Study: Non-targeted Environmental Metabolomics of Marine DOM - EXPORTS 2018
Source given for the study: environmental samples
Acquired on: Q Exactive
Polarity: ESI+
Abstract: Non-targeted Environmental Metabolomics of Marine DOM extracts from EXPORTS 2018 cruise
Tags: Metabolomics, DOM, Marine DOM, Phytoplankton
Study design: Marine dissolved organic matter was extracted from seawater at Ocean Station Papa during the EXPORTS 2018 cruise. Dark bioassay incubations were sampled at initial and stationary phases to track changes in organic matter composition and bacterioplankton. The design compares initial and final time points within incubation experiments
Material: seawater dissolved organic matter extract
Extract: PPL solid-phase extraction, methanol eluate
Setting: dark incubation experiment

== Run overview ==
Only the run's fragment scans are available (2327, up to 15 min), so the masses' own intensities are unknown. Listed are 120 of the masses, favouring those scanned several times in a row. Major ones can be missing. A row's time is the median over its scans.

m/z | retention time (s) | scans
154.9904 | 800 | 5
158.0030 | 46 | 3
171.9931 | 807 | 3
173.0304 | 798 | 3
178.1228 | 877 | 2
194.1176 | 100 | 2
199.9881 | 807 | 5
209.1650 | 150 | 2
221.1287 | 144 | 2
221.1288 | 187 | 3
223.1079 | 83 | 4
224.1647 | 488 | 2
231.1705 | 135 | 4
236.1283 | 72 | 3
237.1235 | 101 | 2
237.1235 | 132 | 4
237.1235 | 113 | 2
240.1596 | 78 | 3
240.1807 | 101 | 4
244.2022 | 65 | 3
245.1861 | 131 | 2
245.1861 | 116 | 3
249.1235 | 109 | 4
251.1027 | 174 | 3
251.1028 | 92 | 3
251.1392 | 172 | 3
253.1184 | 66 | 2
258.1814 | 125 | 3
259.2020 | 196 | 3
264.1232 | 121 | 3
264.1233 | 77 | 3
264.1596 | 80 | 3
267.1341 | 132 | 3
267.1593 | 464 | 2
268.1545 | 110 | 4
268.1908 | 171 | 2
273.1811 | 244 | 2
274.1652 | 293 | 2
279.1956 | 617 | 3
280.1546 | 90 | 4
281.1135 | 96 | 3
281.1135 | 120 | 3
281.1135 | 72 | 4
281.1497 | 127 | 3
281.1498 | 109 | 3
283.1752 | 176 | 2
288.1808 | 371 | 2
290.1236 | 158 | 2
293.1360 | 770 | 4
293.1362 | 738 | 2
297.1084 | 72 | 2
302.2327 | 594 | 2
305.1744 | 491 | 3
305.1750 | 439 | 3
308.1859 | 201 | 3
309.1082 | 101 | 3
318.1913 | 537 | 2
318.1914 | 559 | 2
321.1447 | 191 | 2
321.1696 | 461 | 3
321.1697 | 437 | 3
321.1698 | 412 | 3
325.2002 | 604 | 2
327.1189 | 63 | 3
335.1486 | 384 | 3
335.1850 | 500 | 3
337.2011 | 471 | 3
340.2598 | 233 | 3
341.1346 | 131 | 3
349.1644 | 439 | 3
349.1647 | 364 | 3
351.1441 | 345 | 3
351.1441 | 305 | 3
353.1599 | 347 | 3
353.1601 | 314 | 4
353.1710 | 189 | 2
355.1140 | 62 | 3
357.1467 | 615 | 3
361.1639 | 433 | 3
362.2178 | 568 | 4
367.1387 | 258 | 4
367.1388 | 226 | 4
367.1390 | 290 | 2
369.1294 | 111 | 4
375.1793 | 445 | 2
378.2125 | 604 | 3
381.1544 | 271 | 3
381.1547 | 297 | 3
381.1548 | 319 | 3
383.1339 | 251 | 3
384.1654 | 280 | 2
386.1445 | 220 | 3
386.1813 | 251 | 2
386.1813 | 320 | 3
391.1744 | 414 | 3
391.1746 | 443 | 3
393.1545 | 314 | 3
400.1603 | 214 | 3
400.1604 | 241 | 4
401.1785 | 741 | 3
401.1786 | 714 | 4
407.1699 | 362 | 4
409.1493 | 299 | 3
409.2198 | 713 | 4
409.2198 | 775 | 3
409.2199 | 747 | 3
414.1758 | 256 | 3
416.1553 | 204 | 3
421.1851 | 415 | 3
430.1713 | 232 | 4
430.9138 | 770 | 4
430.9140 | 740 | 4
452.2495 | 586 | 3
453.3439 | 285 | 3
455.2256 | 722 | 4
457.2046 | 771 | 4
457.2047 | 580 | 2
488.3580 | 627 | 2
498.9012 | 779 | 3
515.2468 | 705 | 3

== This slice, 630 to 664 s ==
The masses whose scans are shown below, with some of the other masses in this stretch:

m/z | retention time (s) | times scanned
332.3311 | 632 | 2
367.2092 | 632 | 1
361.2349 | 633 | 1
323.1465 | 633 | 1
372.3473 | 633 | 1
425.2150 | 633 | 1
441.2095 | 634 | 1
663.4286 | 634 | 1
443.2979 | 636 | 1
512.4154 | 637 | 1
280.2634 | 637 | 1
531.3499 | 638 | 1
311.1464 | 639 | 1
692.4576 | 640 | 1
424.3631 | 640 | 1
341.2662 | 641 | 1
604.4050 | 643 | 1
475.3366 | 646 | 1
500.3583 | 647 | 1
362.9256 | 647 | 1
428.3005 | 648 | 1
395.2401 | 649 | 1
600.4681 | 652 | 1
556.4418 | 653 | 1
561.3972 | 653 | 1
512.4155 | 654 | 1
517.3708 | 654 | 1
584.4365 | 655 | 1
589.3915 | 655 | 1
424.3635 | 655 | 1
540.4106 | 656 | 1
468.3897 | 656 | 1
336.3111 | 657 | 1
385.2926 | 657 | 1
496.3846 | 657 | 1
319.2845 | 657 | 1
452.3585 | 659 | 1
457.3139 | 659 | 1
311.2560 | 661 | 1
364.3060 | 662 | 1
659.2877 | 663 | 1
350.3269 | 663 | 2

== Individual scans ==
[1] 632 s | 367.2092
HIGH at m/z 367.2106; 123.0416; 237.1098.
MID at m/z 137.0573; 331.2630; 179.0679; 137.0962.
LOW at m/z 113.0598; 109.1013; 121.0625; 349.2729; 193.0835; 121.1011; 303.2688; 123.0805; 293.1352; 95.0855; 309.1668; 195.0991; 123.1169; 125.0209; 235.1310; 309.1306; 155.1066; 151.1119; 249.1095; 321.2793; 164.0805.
Ion C18H32NaO6+, likely [M+Na]+ of C18H32O6; structure open. Confidence 0.94.
Assigned peaks:
- 95.0855 = C7H11+
- 109.1013 = C8H13+
- 113.0598 = C6H9O2+
- 121.0625 = C6H10NaO+
- 121.1011 = C9H13+
- 123.0416 = C5H8NaO2+
- 123.1169 = C9H15+
- 125.0209 = C4H6NaO3+
- 137.0573 = C6H10NaO2+
- 137.0962 = C9H13O+
- 151.1119 = C10H15O+
- 155.1066 = C9H15O2+
- 179.0679 = C8H12NaO3+
- 193.0835 = C9H14NaO3+
- 195.0991 = C9H16NaO3+
- 235.1310 = C12H20NaO3+
- 237.1098 = C11H18NaO4+
- 249.1095 = C12H18NaO4+
- 309.1306 = C14H22NaO6+ loss of C4H10
- 309.1668 = C15H26NaO5+ loss of C3H6O
- 367.2106 = C18H32NaO6+ precursor

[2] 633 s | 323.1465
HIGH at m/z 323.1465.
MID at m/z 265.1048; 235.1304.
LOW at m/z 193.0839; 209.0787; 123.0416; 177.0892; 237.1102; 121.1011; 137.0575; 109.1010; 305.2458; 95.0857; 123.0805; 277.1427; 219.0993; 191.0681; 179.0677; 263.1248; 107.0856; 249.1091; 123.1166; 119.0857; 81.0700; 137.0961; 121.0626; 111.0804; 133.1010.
Ion C15H24NaO6+, likely [M+Na]+ of C15H24O6; structure open. Confidence 0.86.
Assigned peaks:
- 81.0700 = C6H9+
- 95.0857 = C7H11+
- 107.0856 = C8H11+
- 109.1010 = C8H13+
- 111.0804 = C7H11O+
- 119.0857 = C9H11+
- 121.0626 = C6H10NaO+
- 121.1011 = C9H13+
- 123.0416 = C5H8NaO2+
- 123.1166 = C9H15+
- 133.1010 = C10H13+
- 137.0575 = C6H10NaO2+
- 137.0961 = C9H13O+
- 177.0892 = C9H14NaO2+
- 179.0677 = C8H12NaO3+
- 191.0681 = C9H12NaO3+
- 193.0839 = C9H14NaO3+
- 209.0787 = C9H14NaO4+
- 219.0993 = C11H16NaO3+
- 235.1304 = C12H20NaO3+ loss of C3H4O3
- 237.1102 = C11H18NaO4+ loss of C4H6O2
- 249.1091 = C12H18NaO4+ loss of C3H6O2
- 263.1248 = C13H20NaO4+ loss of C2H4O2
- 265.1048 = C12H18NaO5+ loss of C3H6O
- 323.1465 = C15H24NaO6+ precursor

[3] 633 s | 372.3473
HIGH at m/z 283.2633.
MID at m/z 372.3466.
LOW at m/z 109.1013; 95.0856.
Tentatively 2-hexadecanoyloxyethyl-(2-hydroxyethyl)-dimethylazanium, CCCCCCCCCCCCCCCC(=O)OCC[N+](C)(C)CCO or a related isomer (C22H46NO3, [M]+). Confidence 0.68.
Assigned peaks:
- 283.2633 = C18H35O2+ loss of C4H11NO
- 372.3466 = C22H46NO3+ precursor

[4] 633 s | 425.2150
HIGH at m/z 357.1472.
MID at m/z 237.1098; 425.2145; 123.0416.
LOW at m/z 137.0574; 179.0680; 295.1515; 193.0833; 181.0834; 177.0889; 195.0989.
Ion C20H34NaO8+, likely [M+Na]+ of C20H34O8; structure open. Much of the strong signal is not assigned to this ion.

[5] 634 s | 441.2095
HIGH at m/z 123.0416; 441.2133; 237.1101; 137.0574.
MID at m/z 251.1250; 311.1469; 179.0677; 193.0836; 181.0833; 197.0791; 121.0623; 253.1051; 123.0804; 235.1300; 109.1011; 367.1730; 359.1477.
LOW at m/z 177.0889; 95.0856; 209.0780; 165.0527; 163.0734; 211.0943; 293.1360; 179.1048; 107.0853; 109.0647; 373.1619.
Ion C20H34NaO9+, likely [M+Na]+ of C20H34O9; structure open. Confidence 0.86.
Assigned peaks:
- 95.0856 = C7H11+
- 107.0853 = C8H11+
- 109.0647 = C7H9O+
- 109.1011 = C8H13+
- 121.0623 = C6H10NaO+
- 123.0416 = C5H8NaO2+
- 137.0574 = C6H10NaO2+
- 163.0734 = C8H12NaO2+
- 165.0527 = C7H10NaO3+
- 177.0889 = C9H14NaO2+
- 179.0677 = C8H12NaO3+
- 179.1048 = C9H16NaO2+
- 181.0833 = C8H14NaO3+
- 193.0836 = C9H14NaO3+
- 197.0791 = C8H14NaO4+
- 209.0780 = C9H14NaO4+
- 211.0943 = C9H16NaO4+
- 235.1300 = C12H20NaO3+
- 237.1101 = C11H18NaO4+
- 251.1250 = C12H20NaO4+
- 253.1051 = C11H18NaO5+
- 293.1360 = C14H22NaO5+
- 311.1469 = C14H24NaO6+
- 367.1730 = C17H28NaO7+ loss of C3H6O2
- 441.2133 = C20H34NaO9+ precursor

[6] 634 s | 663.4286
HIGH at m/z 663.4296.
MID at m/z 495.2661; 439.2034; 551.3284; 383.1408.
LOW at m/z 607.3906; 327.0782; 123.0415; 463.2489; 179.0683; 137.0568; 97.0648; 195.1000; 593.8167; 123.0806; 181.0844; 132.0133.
Ion formula probably C32H64NaO12+. This ion alone may not settle the call.

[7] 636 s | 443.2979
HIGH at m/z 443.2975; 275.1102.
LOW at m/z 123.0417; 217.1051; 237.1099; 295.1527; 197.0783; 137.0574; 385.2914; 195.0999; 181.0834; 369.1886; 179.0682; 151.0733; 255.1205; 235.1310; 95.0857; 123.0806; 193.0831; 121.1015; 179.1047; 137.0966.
Ion C22H44NaO7+, likely [M+Na]+ of C22H44O7; structure open. This ion alone may not settle the call. Confidence 0.72.
Assigned peaks:
- 123.0417 = C5H8NaO2+
- 137.0574 = C6H10NaO2+
- 195.0999 = C9H16NaO3+
- 197.0783 = C8H14NaO4+
- 217.1051 = C8H18NaO5+
- 275.1102 = C10H20NaO7+
- 443.2975 = C22H44NaO7+ precursor

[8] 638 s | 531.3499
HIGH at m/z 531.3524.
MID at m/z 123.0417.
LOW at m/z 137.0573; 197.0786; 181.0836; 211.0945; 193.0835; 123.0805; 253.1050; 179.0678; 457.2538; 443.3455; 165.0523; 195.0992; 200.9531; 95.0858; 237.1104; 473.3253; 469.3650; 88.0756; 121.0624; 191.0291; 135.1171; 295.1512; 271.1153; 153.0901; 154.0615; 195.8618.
Tentatively CCCCCCCCCCCC(=O)OCCOCCOCCOCCOCCOCCOCCO or a related isomer (C26H52O9, [M+Na]+). This ion alone may not settle the call. Confidence 0.50.
Assigned peaks:
- 95.0858 = C7H11+
- 121.0624 = C6H10NaO+
- 123.0417 = C5H8NaO2+
- 135.1171 = C10H15+
- 137.0573 = C6H10NaO2+
- 181.0836 = C8H14NaO3+
- 195.0992 = C9H16NaO3+
- 197.0786 = C8H14NaO4+
- 211.0945 = C9H16NaO4+
- 271.1153 = C11H20NaO6+
- 531.3524 = C26H52NaO9+ precursor

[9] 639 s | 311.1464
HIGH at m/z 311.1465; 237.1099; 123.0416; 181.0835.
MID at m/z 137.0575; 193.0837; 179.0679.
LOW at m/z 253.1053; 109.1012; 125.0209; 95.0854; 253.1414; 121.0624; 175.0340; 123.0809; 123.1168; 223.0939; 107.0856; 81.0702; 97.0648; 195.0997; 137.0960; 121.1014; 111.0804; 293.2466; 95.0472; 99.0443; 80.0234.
Ion C14H24NaO6+, likely [M+Na]+ of C14H24O6; structure open. Confidence 0.86.
Assigned peaks:
- 81.0702 = C6H9+
- 95.0472 = C4H8NaO+
- 95.0854 = C7H11+
- 97.0648 = C6H9O+
- 99.0443 = C5H7O2+
- 107.0856 = C8H11+
- 109.1012 = C8H13+
- 111.0804 = C7H11O+
- 121.0624 = C6H10NaO+
- 121.1014 = C9H13+
- 123.0416 = C5H8NaO2+
- 123.1168 = C9H15+
- 125.0209 = C4H6NaO3+
- 137.0575 = C6H10NaO2+
- 137.0960 = C9H13O+
- 179.0679 = C8H12NaO3+
- 181.0835 = C8H14NaO3+
- 193.0837 = C9H14NaO3+
- 195.0997 = C9H16NaO3+
- 223.0939 = C10H16NaO4+ loss of C4H8O2
- 237.1099 = C11H18NaO4+ loss of C3H6O2
- 253.1053 = C11H18NaO5+ loss of C3H6O
- 253.1414 = C12H22NaO4+ loss of C2H2O2
- 311.1465 = C14H24NaO6+ precursor

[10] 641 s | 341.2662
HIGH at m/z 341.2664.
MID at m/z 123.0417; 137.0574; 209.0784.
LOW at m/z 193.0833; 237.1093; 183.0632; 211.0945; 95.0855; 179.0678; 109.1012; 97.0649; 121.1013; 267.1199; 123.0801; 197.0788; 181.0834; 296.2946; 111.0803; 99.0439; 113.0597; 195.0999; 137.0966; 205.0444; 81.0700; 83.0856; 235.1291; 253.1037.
Tentatively Triethylene Glycol Monododecyl Ether, CCCCCCCCCCCCOCCOCCOCCO or a related isomer (C18H38O4, [M+Na]+). Confidence 0.69. Likely class: Organooxygen compounds. This ion alone may not settle the call.
Assigned peaks:
- 81.0700 = C6H9+
- 83.0856 = C6H11+
- 95.0855 = C7H11+
- 97.0649 = C6H9O+
- 99.0439 = C5H7O2+
- 109.1012 = C8H13+
- 111.0803 = C7H11O+
- 113.0597 = C6H9O2+
- 121.1013 = C9H13+
- 137.0966 = C9H13O+
- 341.2664 = C18H38NaO4+ precursor

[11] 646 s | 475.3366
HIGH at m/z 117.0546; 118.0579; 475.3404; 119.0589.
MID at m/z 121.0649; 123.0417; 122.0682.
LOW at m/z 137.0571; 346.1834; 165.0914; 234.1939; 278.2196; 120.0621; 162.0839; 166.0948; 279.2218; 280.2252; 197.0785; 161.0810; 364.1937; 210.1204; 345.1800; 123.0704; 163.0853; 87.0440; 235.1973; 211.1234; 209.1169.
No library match. No confident formula. By mass alone: 165.0914 C10H13O2+, 161.0810 C7H13O4+, 121.0649 C8H9O+, 117.0546 C5H9O3+.

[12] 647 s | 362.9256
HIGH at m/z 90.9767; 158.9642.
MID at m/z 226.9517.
Likely salt cluster ion. Confidence 0.94.

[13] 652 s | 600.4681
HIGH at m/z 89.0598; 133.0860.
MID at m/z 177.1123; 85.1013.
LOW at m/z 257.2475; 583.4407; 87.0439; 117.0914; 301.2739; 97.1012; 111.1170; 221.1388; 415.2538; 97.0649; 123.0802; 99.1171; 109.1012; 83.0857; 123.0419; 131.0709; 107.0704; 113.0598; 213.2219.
Ion C30H66NO10+, likely [M+NH4]+ of C30H62O10; structure open. Confidence 0.96. Likely class: Organooxygen compounds.
Assigned peaks:
- 85.1013 = C6H13+
- 87.0439 = C4H7O2+
- 89.0598 = C4H9O2+
- 97.1012 = C7H13+
- 117.0914 = C6H13O2+
- 133.0860 = C6H13O3+
- 177.1123 = C8H17O4+
- 257.2475 = C16H33O2+
- 301.2739 = C18H37O3+
- 583.4407 = C30H63O10+ loss of NH3
Possible structures for C30H62O10 [M+NH4]+ (probability):
- CCCCCCCCCCOCC(C)OCC(C)OCCOCCOCCOCCOCCOCCOCCO (0.51)
- Polidocanol, CCCCCCCCCCCCOCCOCCOCCOCCOCCOCCOCCOCCOCCO (0.03)
- something else (0.46)

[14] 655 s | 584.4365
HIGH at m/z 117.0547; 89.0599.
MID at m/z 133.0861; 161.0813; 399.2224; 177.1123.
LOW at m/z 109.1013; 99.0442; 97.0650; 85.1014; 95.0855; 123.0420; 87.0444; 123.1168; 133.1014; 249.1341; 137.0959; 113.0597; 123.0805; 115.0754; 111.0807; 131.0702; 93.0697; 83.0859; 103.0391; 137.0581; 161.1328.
Tentatively CCCCCCCCCCCCOCCOCCOCCOCCOCCOCCOCCOCC(=O)OC or a related isomer (C29H58O10, [M+NH4]+). Confidence 0.59. Likely class: Carboxylic acids and derivatives.
Assigned peaks:
- 89.0599 = C4H9O2+
- 97.0650 = C6H9O+
- 99.0442 = C5H7O2+
- 109.1013 = C8H13+
- 117.0547 = C5H9O3+
- 133.0861 = C6H13O3+
- 161.0813 = C7H13O4+
- 177.1123 = C8H17O4+
- 399.2224 = C17H35O10+

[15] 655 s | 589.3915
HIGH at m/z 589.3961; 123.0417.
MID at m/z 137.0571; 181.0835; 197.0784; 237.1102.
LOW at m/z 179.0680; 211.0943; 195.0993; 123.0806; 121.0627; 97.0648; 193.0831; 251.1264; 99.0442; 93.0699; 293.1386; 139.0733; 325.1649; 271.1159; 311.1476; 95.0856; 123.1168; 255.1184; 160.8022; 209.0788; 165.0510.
Appears at about the same time as scan 14, and together they fit one molecule, C29H58O10, as [M+NH4]+ there and [M+Na]+ here. Tentatively CCCCCCCCCCCCOCCOCCOCCOCCOCCOCCOCCOCC(=O)OC or a related isomer (C29H58O10, [M+Na]+). Confidence 0.54. Likely class: Carboxylic acids and derivatives. This ion alone may not settle the call.
Assigned peaks:
- 93.0699 = C7H9+
- 95.0856 = C7H11+
- 97.0648 = C6H9O+
- 99.0442 = C5H7O2+
- 121.0627 = C6H10NaO+
- 123.0417 = C5H8NaO2+
- 123.1168 = C9H15+
- 137.0571 = C6H10NaO2+
- 139.0733 = C6H12NaO2+
- 181.0835 = C8H14NaO3+
- 195.0993 = C9H16NaO3+
- 197.0784 = C8H14NaO4+
- 211.0943 = C9H16NaO4+
- 271.1159 = C11H20NaO6+
- 293.1386 = C16H21O5+
- 589.3961 = C29H58NaO10+ precursor

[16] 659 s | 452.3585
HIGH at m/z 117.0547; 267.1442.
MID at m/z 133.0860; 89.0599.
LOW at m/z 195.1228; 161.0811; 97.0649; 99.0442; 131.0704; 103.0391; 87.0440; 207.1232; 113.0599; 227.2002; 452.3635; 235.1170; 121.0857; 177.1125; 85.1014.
Ion C23H50NO7+, likely [M+NH4]+ of C23H46O7; structure open. Confidence 0.95. Likely class: Carboxylic acids and derivatives.
Assigned peaks:
- 89.0599 = C4H9O2+
- 97.0649 = C6H9O+
- 99.0442 = C5H7O2+
- 117.0547 = C5H9O3+
- 133.0860 = C6H13O3+
- 161.0811 = C7H13O4+
- 195.1228 = C8H19O5+
- 267.1442 = C11H23O7+
- 452.3635 = C23H50NO7+ precursor
Possible structures for C23H46O7 [M+NH4]+ (probability):
- CCCCCCCCCCCCOCCOCCOCCOCCOCC(=O)OC (0.18)
- something else (0.82)

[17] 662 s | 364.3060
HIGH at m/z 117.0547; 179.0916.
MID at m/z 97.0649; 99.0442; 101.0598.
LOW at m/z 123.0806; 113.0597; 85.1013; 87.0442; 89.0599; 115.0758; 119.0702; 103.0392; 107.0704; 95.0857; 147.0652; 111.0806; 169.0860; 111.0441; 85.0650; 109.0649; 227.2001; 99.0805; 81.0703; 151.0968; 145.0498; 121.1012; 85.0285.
Tentatively methyl 2-[2-(2-dodecoxyethoxy)ethoxy]acetate, CCCCCCCCCCCCOCCOCCOCC(=O)OC or a related isomer (C19H38O5, [M+NH4]+). Confidence 0.51.
Assigned peaks:
- 85.1013 = C6H13+
- 87.0442 = C4H7O2+
- 95.0857 = C7H11+
- 97.0649 = C6H9O+
- 99.0442 = C5H7O2+
- 101.0598 = C5H9O2+
- 103.0392 = C4H7O3+
- 107.0704 = C4H11O3+
- 111.0806 = C7H11O+
- 113.0597 = C6H9O2+
- 115.0758 = C6H11O2+
- 117.0547 = C5H9O3+
- 119.0702 = C5H11O3+
- 147.0652 = C6H11O4+
- 179.0916 = C7H15O5+

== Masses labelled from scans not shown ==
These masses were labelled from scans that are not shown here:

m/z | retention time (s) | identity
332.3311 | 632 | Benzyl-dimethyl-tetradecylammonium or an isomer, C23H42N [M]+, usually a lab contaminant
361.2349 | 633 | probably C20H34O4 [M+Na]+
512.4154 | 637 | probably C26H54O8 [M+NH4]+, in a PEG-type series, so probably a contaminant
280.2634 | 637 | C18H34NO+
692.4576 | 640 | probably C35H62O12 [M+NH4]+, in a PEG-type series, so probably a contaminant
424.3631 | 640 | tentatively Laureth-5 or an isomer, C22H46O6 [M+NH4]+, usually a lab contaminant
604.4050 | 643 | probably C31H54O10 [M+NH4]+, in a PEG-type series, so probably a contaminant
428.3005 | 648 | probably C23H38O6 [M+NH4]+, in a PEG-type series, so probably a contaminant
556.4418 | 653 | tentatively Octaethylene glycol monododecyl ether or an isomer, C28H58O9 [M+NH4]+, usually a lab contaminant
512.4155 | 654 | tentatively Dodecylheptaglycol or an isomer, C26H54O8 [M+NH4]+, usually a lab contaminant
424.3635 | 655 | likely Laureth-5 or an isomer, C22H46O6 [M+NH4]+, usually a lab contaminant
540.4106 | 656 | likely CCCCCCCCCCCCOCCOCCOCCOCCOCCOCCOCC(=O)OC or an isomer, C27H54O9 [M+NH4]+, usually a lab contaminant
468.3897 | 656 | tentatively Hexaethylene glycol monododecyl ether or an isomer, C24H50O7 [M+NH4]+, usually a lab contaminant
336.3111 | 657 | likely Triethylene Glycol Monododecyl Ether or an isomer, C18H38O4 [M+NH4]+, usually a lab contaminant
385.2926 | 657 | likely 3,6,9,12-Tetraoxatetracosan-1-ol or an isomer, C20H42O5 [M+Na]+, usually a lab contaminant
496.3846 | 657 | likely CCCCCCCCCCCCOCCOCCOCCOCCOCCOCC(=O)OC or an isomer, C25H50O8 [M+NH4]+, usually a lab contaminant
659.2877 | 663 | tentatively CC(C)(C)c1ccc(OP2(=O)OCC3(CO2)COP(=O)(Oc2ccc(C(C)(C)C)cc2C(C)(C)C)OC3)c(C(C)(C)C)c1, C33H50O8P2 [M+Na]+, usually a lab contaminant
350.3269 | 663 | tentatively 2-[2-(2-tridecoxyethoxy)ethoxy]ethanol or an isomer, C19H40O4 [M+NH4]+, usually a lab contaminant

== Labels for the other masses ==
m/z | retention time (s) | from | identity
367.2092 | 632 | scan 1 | probably C18H32O6 [M+Na]+
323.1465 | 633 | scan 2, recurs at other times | probably C15H24O6 [M+Na]+ (perhaps background, or a peak's tail)
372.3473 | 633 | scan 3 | tentatively 2-hexadecanoyloxyethyl-(2-hydroxyethyl)-dimethylazanium or an isomer, C22H46NO3 [M]+
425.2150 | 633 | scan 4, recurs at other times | probably C20H34O8 [M+Na]+ (the spectrum may be mixed) (perhaps background, or a peak's tail)
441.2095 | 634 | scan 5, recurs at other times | probably C20H34O9 [M+Na]+ (perhaps background, or a peak's tail)
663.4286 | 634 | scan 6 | tentatively C32H64NaO12+
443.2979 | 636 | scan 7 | probably C22H44O7 [M+Na]+
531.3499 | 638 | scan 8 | tentatively CCCCCCCCCCCC(=O)OCCOCCOCCOCCOCCOCCOCCO or an isomer, C26H52O9 [M+Na]+, usually a lab contaminant
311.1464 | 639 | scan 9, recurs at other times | probably C14H24O6 [M+Na]+ (perhaps background, or a peak's tail)
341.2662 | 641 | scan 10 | tentatively Triethylene Glycol Monododecyl Ether or an isomer, C18H38O4 [M+Na]+, usually a lab contaminant
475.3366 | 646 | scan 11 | unknown
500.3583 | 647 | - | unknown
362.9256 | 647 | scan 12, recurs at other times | probably a salt cluster ion (perhaps background, or a peak's tail)
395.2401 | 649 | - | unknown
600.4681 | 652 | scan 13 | probably C30H62O10 [M+NH4]+, in a PEG-type series, so probably a contaminant
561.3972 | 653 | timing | probably [M+Na]+ of the molecule that gives 556.4418 (tentatively Octaethylene glycol monododecyl ether or an isomer), usually a lab contaminant
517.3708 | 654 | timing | probably [M+Na]+ of the molecule that gives 512.4155 (tentatively Dodecylheptaglycol or an isomer), usually a lab contaminant
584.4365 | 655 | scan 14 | tentatively CCCCCCCCCCCCOCCOCCOCCOCCOCCOCCOCCOCC(=O)OC or an isomer, C29H58O10 [M+NH4]+, usually a lab contaminant
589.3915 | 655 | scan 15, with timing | probably [M+Na]+ of the molecule that gives 584.4365 (tentatively CCCCCCCCCCCCOCCOCCOCCOCCOCCOCCOCCOCC(=O)OC or an isomer), usually a lab contaminant
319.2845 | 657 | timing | probably [M+H]+ of the molecule that gives 336.3111 (likely Triethylene Glycol Monododecyl Ether or an isomer), usually a lab contaminant
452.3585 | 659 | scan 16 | probably C23H46O7 [M+NH4]+, in a PEG-type series, so probably a contaminant
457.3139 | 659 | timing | probably [M+Na]+ of the molecule that gives 452.3585 (C23H46O7), in a PEG-type series, so probably a contaminant
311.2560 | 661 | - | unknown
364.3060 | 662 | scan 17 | tentatively methyl 2-[2-(2-dodecoxyethoxy)ethoxy]acetate or an isomer, C19H38O5 [M+NH4]+, usually a lab contaminant

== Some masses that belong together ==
- At 653 s, 2 masses probably come from one molecule, tentatively Octaethylene glycol monododecyl ether or an isomer (C28H58O9), usually a lab contaminant: 556.4418 [M+NH4]+ and 561.3972 [M+Na]+.
- At 654 s, 2 masses probably come from one molecule, tentatively Dodecylheptaglycol or an isomer (C26H54O8), usually a lab contaminant: 512.4155 [M+NH4]+ and 517.3708 [M+Na]+.
- At 655 s, 2 masses probably come from one molecule, tentatively CCCCCCCCCCCCOCCOCCOCCOCCOCCOCCOCCOCC(=O)OC or an isomer (C29H58O10), usually a lab contaminant: 584.4365 [M+NH4]+ and 589.3915 [M+Na]+.
- At 657 s, 2 masses probably come from one molecule, likely Triethylene Glycol Monododecyl Ether or an isomer (C18H38O4), usually a lab contaminant: 336.3111 [M+NH4]+ and 319.2845 [M+H]+.
- At 659 s, 2 masses probably come from one molecule, C23H46O7, in a PEG-type series, so probably a contaminant: 452.3585 [M+NH4]+ and 457.3139 [M+Na]+.